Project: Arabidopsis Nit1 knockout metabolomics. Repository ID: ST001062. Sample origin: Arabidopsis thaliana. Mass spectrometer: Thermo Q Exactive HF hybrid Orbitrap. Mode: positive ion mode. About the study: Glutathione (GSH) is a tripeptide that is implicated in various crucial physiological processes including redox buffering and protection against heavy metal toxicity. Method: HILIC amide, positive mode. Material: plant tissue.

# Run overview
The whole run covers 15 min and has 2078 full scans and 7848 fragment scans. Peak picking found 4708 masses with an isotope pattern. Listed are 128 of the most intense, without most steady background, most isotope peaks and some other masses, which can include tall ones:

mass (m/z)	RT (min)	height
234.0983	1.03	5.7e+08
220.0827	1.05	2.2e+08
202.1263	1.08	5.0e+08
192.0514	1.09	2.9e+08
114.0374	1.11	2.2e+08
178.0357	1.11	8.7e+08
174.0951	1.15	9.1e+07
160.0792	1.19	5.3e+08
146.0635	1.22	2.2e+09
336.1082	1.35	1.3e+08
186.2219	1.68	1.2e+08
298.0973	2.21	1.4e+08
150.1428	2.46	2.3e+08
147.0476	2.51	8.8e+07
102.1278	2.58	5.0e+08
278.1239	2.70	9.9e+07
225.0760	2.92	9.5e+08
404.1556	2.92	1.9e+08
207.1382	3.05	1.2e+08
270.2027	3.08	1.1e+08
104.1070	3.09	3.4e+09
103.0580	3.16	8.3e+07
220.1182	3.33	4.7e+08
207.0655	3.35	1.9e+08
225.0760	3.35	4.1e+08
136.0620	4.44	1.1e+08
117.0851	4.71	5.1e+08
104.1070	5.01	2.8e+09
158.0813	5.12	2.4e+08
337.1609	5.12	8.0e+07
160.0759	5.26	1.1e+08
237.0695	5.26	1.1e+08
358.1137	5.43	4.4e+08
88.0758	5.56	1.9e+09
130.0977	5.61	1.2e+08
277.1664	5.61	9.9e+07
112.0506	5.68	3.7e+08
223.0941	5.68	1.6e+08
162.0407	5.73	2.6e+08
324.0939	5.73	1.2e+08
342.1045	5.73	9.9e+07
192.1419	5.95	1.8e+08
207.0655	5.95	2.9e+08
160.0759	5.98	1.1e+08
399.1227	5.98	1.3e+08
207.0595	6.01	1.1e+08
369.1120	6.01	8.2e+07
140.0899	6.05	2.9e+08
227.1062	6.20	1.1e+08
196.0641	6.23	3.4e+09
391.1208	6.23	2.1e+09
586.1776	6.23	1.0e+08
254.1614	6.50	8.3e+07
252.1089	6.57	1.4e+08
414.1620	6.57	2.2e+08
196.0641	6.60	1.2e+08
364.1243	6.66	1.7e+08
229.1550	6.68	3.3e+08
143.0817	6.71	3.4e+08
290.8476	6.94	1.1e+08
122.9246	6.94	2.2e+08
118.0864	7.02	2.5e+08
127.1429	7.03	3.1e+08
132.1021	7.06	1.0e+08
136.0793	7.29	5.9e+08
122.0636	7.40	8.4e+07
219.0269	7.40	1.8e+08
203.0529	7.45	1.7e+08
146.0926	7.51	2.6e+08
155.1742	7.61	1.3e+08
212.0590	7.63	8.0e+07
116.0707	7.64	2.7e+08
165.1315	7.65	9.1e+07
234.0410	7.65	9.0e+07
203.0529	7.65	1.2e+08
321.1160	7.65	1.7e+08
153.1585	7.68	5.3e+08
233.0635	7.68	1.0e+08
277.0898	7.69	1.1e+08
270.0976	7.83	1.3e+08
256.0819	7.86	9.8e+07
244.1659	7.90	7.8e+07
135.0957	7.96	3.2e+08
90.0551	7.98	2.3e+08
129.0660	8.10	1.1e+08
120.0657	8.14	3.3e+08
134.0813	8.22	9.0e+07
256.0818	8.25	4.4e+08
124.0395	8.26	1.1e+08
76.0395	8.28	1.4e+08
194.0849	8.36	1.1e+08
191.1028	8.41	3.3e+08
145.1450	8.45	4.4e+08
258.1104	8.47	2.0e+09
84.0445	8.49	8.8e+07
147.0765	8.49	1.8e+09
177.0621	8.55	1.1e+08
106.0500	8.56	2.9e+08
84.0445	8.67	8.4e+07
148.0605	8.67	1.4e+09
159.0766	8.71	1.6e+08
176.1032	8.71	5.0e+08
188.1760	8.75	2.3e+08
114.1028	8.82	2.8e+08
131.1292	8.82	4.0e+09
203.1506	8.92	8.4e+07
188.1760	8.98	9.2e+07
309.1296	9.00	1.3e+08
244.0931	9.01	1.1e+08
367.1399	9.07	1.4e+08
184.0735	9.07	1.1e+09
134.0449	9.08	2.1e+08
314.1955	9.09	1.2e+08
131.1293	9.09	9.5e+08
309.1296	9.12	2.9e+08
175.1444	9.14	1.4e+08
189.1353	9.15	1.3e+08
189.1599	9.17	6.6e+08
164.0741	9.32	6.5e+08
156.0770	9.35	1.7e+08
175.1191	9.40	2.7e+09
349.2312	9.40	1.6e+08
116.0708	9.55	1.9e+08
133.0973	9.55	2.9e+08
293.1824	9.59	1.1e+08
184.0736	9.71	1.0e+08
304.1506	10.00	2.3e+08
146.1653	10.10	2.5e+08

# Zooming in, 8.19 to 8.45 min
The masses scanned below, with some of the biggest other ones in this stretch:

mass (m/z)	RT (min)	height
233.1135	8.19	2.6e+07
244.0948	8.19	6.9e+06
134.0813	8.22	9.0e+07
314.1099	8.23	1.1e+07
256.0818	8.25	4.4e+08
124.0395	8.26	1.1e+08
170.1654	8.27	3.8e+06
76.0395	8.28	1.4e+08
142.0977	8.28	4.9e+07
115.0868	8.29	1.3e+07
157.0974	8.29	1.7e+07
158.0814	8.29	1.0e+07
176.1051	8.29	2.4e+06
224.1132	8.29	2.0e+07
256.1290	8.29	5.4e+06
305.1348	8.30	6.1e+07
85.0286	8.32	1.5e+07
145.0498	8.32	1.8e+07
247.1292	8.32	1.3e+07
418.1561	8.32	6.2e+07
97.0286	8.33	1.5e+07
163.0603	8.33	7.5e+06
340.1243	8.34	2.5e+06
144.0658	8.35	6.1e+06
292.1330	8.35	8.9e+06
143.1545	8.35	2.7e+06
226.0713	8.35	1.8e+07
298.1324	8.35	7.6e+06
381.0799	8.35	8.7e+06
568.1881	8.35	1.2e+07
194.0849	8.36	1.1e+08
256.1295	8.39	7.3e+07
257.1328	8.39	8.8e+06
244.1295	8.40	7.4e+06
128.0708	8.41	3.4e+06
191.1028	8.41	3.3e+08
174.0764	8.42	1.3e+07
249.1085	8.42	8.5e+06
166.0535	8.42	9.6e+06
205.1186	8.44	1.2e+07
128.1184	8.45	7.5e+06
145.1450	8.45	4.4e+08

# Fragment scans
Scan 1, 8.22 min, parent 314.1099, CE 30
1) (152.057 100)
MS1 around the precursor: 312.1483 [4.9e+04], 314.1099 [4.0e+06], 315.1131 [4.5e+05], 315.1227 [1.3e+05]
Composition C11H16N5O6+; not identified further. This scan alone may not settle the call.
Peak formulas, by exact mass: 152.057 C5H6N5O+ (C6H10O5 lost)

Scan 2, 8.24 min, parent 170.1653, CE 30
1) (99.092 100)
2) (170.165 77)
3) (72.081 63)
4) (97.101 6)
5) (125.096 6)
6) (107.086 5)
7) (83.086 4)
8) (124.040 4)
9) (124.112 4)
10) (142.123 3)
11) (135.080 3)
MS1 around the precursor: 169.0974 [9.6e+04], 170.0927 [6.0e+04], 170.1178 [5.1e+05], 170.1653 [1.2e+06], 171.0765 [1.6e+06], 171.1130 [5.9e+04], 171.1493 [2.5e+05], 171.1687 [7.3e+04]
Likely formula C9H19N3 ([M+H]+, ion C9H20N3+).
Peak formulas, by exact mass: 170.165 C9H20N3+ precursor; 99.092 C5H11N2+ (C4H9N lost); 97.101 C7H13+ (C2H7N3 lost); 83.086 C6H11+ (C3H9N3 lost); 72.081 C4H10N+ (C5H10N2 lost)

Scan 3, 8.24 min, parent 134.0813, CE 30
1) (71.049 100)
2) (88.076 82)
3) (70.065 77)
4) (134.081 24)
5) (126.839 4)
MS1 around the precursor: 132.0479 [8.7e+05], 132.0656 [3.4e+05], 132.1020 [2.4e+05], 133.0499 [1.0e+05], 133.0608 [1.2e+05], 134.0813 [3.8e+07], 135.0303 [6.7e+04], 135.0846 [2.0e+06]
[M+H]+ of C5H11NO3, probably NC(CCCO)C(=O)O. Class: Carboxylic acids and derivatives.
Candidates for C5H11NO3 [M+H]+, with the chance of each: NC(CCCO)C(=O)O: 0.74; other: 0.26
Peak formulas, by exact mass: 134.081 C5H12NO3+ precursor; 88.076 C4H10NO+ (CH2O2 lost); 71.049 C4H7O+ (CH5NO2 lost); 70.065 C4H8N+ (CH2O2 + H2O lost)

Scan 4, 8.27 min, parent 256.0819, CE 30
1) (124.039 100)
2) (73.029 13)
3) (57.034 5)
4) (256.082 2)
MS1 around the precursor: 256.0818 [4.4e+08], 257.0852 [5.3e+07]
[M]+ of C11H14NO6, probably ribosylnicotinic acid, O=C([O-])c1ccc[n+](C2OC(CO)C(O)C2O)c1. Class: Organooxygen compounds.
Candidates for C11H13NO6 [M]+, with the chance of each: ribosylnicotinic acid, O=C([O-])c1ccc[n+](C2OC(CO)C(O)C2O)c1: 0.82; other: 0.18
Peak formulas, by exact mass: 256.082 C11H14NO6+ precursor; 124.039 C6H6NO2+ (C5H8O4 lost); 73.029 C3H5O2+ (C8H9NO4 lost); 57.034 C3H5O+ (C8H9NO5 lost)

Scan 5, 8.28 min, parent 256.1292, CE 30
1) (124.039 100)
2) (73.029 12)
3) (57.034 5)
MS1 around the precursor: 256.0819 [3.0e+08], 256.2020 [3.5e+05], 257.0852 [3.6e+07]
Composition C11H18N3O4+; not identified further. Class: Carboxylic acids and derivatives. This scan alone may not settle the call. The spectrum may be mixed.
Peak formulas, by exact mass: 124.039 C6H6NO2+ (C5H12N2O2 lost); 73.029 C3H5O2+ (C8H13N3O2 lost); 57.034 C3H5O+ (C8H13N3O3 lost)

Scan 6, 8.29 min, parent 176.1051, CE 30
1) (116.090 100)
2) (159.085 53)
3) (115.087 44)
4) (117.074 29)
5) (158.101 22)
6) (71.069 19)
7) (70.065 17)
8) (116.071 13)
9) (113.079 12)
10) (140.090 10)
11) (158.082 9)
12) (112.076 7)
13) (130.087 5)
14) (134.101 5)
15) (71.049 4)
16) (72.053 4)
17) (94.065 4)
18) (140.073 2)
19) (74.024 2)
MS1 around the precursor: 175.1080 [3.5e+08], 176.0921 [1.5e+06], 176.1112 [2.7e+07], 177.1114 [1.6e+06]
By mass alone: 130.087 C6H12NO2+, 116.071 C5H10NO2+, 115.087 C5H11N2O+, 112.076 C6H10NO+, 70.065 C4H8N+. Possible markers: 70.065 (proline immonium). The spectrum may be mixed.

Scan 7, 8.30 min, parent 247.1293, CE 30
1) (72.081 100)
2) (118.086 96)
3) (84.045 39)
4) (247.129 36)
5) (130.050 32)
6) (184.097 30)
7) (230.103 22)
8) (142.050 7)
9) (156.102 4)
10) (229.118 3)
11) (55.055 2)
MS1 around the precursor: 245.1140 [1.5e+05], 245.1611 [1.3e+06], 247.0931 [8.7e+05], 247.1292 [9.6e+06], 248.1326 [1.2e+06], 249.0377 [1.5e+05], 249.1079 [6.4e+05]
[M+H]+ of C10H18N2O5, probably gamma-glutamylvaline, CC(C)C(NC(=O)CCC(N)C(=O)O)C(=O)O. Class: Carboxylic acids and derivatives.
Candidates for C10H18N2O5 [M+H]+, with the chance of each: gamma-glutamylvaline, CC(C)C(NC(=O)CCC(N)C(=O)O)C(=O)O: 0.71; 2-amino-5-[[(1S)-1-carboxybutyl]amino]-5-oxopentanoic acid, CCCC(NC(=O)CCC(N)C(=O)O)C(=O)O: 0.04; other: 0.25
Peak formulas, by exact mass: 247.129 C10H19N2O5+ precursor; 230.103 C10H16NO5+ (NH3 lost); 184.097 C9H14NO3+ (CH5NO2 lost); 156.102 C8H14NO2+ (C2H5NO3 lost); 142.050 C6H8NO3+ (C4H11NO2 lost); 130.050 C5H8NO3+ (C5H11NO2 lost); 118.086 C5H12NO2+ (C5H7NO3 lost); 84.045 C4H6NO+ (C6H13NO4 lost); 72.081 C4H10N+ valine immonium

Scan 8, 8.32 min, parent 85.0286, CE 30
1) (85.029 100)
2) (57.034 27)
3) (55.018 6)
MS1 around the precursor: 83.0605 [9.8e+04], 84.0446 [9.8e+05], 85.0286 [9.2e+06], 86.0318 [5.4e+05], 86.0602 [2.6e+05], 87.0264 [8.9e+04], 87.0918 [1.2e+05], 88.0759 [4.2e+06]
Likely formula C4H4O2 ([M+H]+, ion C4H5O2+).
Candidates for C4H6O3 [M+H-H2O]+, with the chance of each: T-HCA, O=C(O)C=CCO: 0.11; other: 0.89
Peak formulas, by exact mass: 85.029 C4H5O2+ precursor; 57.034 C3H5O+ (CO lost); 55.018 C3H3O+ (CH2O lost)

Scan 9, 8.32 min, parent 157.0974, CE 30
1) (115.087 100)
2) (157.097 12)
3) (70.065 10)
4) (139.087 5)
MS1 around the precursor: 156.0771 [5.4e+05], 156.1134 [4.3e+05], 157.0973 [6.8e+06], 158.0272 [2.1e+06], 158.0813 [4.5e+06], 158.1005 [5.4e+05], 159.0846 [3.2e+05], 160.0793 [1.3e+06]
Likely formula C7H12N2O2 ([M+H]+, ion C7H13N2O2+).
Candidates for C7H12N2O2 [M+H]+, with the chance of each: CC(=O)NC1CCCNC1=O: 0.33; other: 0.67
Peak formulas, by exact mass: 157.097 C7H13N2O2+ precursor; 139.087 C7H11N2O+ (H2O lost); 115.087 C5H11N2O+ (C2H2O lost); 70.065 C4H8N+ (C3H5NO2 lost)

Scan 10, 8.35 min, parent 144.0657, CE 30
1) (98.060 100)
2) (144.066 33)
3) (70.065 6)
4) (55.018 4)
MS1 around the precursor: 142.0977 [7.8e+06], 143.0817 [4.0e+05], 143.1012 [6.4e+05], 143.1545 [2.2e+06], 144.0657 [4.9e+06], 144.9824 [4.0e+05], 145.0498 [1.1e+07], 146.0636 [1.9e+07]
Likely formula C6H9NO3 ([M+H]+, ion C6H10NO3+). Class: Carboxylic acids and derivatives.
Candidates for C6H9NO3 [M+H]+, with the chance of each: O=C1CCCC(C(=O)O)N1: 0.07; [(2R)-1-methyl-5-oxopyrrolidin-2-yl] formate, CN1C(=O)CCC1OC=O: 0.04; 2-methyl-3-oxopyrrolidine-2-carboxylic acid, CC1(C(=O)O)NCCC1=O: 0.03; other: 0.86
Peak formulas, by exact mass: 144.066 C6H10NO3+ precursor; 98.060 C5H8NO+ (CH2O2 lost); 70.065 C4H8N+ (C2H2O3 lost); 55.018 C3H3O+ (C3H7NO2 lost)

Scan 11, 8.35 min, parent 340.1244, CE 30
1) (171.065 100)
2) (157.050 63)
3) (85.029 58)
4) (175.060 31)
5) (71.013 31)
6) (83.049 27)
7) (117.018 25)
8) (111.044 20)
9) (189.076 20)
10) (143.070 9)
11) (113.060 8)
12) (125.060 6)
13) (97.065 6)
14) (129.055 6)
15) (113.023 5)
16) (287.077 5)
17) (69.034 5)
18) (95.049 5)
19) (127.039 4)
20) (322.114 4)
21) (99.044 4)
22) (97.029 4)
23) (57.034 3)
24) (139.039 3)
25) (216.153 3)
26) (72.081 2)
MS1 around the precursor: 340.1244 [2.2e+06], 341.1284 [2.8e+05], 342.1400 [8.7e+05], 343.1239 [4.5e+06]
Likely formula C12H18O10 ([M+NH4]+, ion C12H22NO10+).
Candidates for C12H18O10 [M+NH4]+, with the chance of each: Lepidimoic acid, CC1OC(O)C(OC2OC(C(=O)O)=CC(O)C2O)C(O)C1O: 0.17; CC(O)C(O)C(O)C(C=O)OC1OC(C(=O)O)=CC(O)C1O: 0.03; other: 0.80
Peak formulas, by exact mass: 322.114 C12H20NO9+ (H2O lost); 287.077 C12H15O8+ (2 H2O + NH3 lost); 189.076 C8H13O5+ (C4H9NO5 lost); 175.060 C7H11O5+ (C5H11NO5 lost); 171.065 C8H11O4+ (C4H11NO6 lost); 157.050 C7H9O4+ (C5H13NO6 lost); 143.070 C7H11O3+ (C5H11NO7 lost); 129.055 C6H9O3+; 127.039 C6H7O3+; 125.060 C7H9O2+; 117.018 C4H5O4+; 113.060 C6H9O2+; 113.023 C5H5O3+; 111.044 C6H7O2+; 97.065 C6H9O+; 95.049 C6H7O+; 85.029 C4H5O2+; 83.049 C5H7O+; 71.013 C3H3O2+; 69.034 C4H5O+

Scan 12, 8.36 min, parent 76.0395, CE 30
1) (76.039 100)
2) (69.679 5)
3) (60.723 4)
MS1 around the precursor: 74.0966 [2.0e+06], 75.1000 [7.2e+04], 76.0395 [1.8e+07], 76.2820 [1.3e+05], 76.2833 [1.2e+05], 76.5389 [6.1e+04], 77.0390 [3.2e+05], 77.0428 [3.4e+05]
Ion formula probably C2H6NO2+. This scan alone may not settle the call.

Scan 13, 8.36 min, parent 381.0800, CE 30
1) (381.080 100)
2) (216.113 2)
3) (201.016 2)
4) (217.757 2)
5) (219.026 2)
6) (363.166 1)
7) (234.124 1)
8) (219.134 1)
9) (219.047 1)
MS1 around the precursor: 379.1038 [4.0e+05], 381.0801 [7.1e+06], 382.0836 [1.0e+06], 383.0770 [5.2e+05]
Ion formula probably C15H18NaO10+. This scan alone may not settle the call.
Peak formulas, by exact mass: 381.080 C15H18NaO10+ precursor; 219.047 C6H12NaO7+ (C9H6O3 lost); 219.026 C9H8NaO5+ (C6H10O5 lost); 201.016 C9H6NaO4+ (C6H12O6 lost)

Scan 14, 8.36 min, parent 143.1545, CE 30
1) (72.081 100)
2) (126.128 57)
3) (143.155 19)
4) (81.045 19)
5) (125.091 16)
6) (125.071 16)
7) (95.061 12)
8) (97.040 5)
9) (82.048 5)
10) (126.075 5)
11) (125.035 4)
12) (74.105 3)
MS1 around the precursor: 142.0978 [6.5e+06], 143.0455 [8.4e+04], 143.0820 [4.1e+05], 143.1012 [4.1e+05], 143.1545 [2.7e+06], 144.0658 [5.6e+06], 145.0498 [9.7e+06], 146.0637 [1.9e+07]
Composition C8H19N2+; not identified further.
Peak formulas, by exact mass: 143.155 C8H19N2+ precursor; 126.128 C8H16N+ (NH3 lost); 72.081 C4H10N+ (C4H9N lost)

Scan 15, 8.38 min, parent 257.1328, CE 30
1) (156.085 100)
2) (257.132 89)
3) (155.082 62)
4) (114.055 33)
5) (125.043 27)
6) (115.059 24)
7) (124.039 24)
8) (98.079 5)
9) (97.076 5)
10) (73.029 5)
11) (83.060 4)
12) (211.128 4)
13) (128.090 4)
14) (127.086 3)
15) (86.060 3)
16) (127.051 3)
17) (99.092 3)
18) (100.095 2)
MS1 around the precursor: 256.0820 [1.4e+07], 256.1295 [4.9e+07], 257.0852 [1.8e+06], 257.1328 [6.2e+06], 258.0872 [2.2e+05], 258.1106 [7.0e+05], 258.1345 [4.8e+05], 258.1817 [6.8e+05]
Composition C11H18N3O4+; not identified further. Class: Carboxylic acids and derivatives. What was isolated is the M+1 isotope of that ion.

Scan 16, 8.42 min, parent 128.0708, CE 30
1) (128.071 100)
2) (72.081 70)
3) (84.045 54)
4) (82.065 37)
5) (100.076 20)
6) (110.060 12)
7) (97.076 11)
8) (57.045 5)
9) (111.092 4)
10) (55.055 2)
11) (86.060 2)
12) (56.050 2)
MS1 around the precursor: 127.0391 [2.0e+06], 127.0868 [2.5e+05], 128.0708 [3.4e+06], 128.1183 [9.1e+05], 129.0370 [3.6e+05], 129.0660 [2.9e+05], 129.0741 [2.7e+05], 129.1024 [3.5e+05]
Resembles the [M+H-H2O]+ spectrum of 5-aminopentanoate (NCCCCC(=O)O, m/z 100.0757); the precursor differs by +CO. Ion formula C6H10NO2+. Treat the relationship as a lead only.
Peak formulas, by exact mass: 128.071 C6H10NO2+ precursor; 110.060 C6H8NO+ (H2O lost); 100.076 C5H10NO+ (CO lost); 86.060 C4H8NO+ (C2H2O lost); 84.045 C4H6NO+ (C2H4O lost); 82.065 C5H8N+ (CH2O2 lost); 72.081 C4H10N+ (C2O2 lost); 56.050 C3H6N+ (C3H4O2 lost); 55.055 C4H7+ (C2H3NO2 lost)

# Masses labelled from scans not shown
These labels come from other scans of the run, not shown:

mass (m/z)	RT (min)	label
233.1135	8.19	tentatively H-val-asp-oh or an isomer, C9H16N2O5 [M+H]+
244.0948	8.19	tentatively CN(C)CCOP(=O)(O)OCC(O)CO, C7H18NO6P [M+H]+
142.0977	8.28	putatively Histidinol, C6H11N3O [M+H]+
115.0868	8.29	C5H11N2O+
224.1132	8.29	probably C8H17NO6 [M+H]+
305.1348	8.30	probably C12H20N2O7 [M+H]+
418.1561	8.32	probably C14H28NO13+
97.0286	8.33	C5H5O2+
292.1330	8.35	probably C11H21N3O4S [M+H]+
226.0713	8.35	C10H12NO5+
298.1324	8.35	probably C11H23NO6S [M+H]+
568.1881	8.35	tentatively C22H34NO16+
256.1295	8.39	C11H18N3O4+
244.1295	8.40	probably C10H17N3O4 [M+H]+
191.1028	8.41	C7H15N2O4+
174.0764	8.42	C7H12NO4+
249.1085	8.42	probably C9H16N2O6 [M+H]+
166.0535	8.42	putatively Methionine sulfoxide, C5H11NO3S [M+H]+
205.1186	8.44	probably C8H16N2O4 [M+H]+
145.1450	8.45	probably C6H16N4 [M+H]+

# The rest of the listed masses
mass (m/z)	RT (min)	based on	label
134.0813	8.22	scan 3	likely NC(CCCO)C(=O)O, C5H11NO3 [M+H]+
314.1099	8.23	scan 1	probably C11H16N5O6+
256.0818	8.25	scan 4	likely ribosylnicotinic acid, C11H14NO6 [M]+
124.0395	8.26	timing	probably an in-source fragment of the molecule that gives 256.0818 (likely ribosylnicotinic acid)
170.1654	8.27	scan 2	probably C9H19N3 [M+H]+
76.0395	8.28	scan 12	tentatively C2H6NO2+
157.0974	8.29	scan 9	probably C7H12N2O2 [M+H]+
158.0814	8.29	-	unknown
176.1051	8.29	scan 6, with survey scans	probably an isotope peak of 175.1080
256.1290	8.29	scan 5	probably C11H18N3O4+ (the spectrum may be mixed)
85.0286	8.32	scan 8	probably C4H4O2 [M+H]+
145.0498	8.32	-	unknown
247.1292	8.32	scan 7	likely gamma-glutamylvaline, C10H18N2O5 [M+H]+
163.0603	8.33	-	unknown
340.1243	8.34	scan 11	probably C12H18O10 [M+NH4]+
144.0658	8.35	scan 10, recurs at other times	probably C6H9NO3 [M+H]+ (perhaps background, or a peak's tail)
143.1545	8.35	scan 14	C8H19N2+
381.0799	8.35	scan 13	tentatively C15H18NaO10+
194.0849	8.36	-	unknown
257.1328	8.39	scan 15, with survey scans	probably an isotope peak of 256.1295
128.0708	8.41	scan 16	C6H10NO2+
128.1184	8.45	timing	probably [M+H-NH3]+ of the molecule that gives 145.1450 (C6H16N4)

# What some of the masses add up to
- At 8.25 min, 2 masses probably come from one molecule, likely ribosylnicotinic acid (C11H14NO6): 256.0818 [M]+ and 124.0395 fragment.
- At 8.45 min, 2 masses probably come from one molecule, C6H16N4: 145.1450 [M+H]+ and 128.1184 [M+H-NH3]+.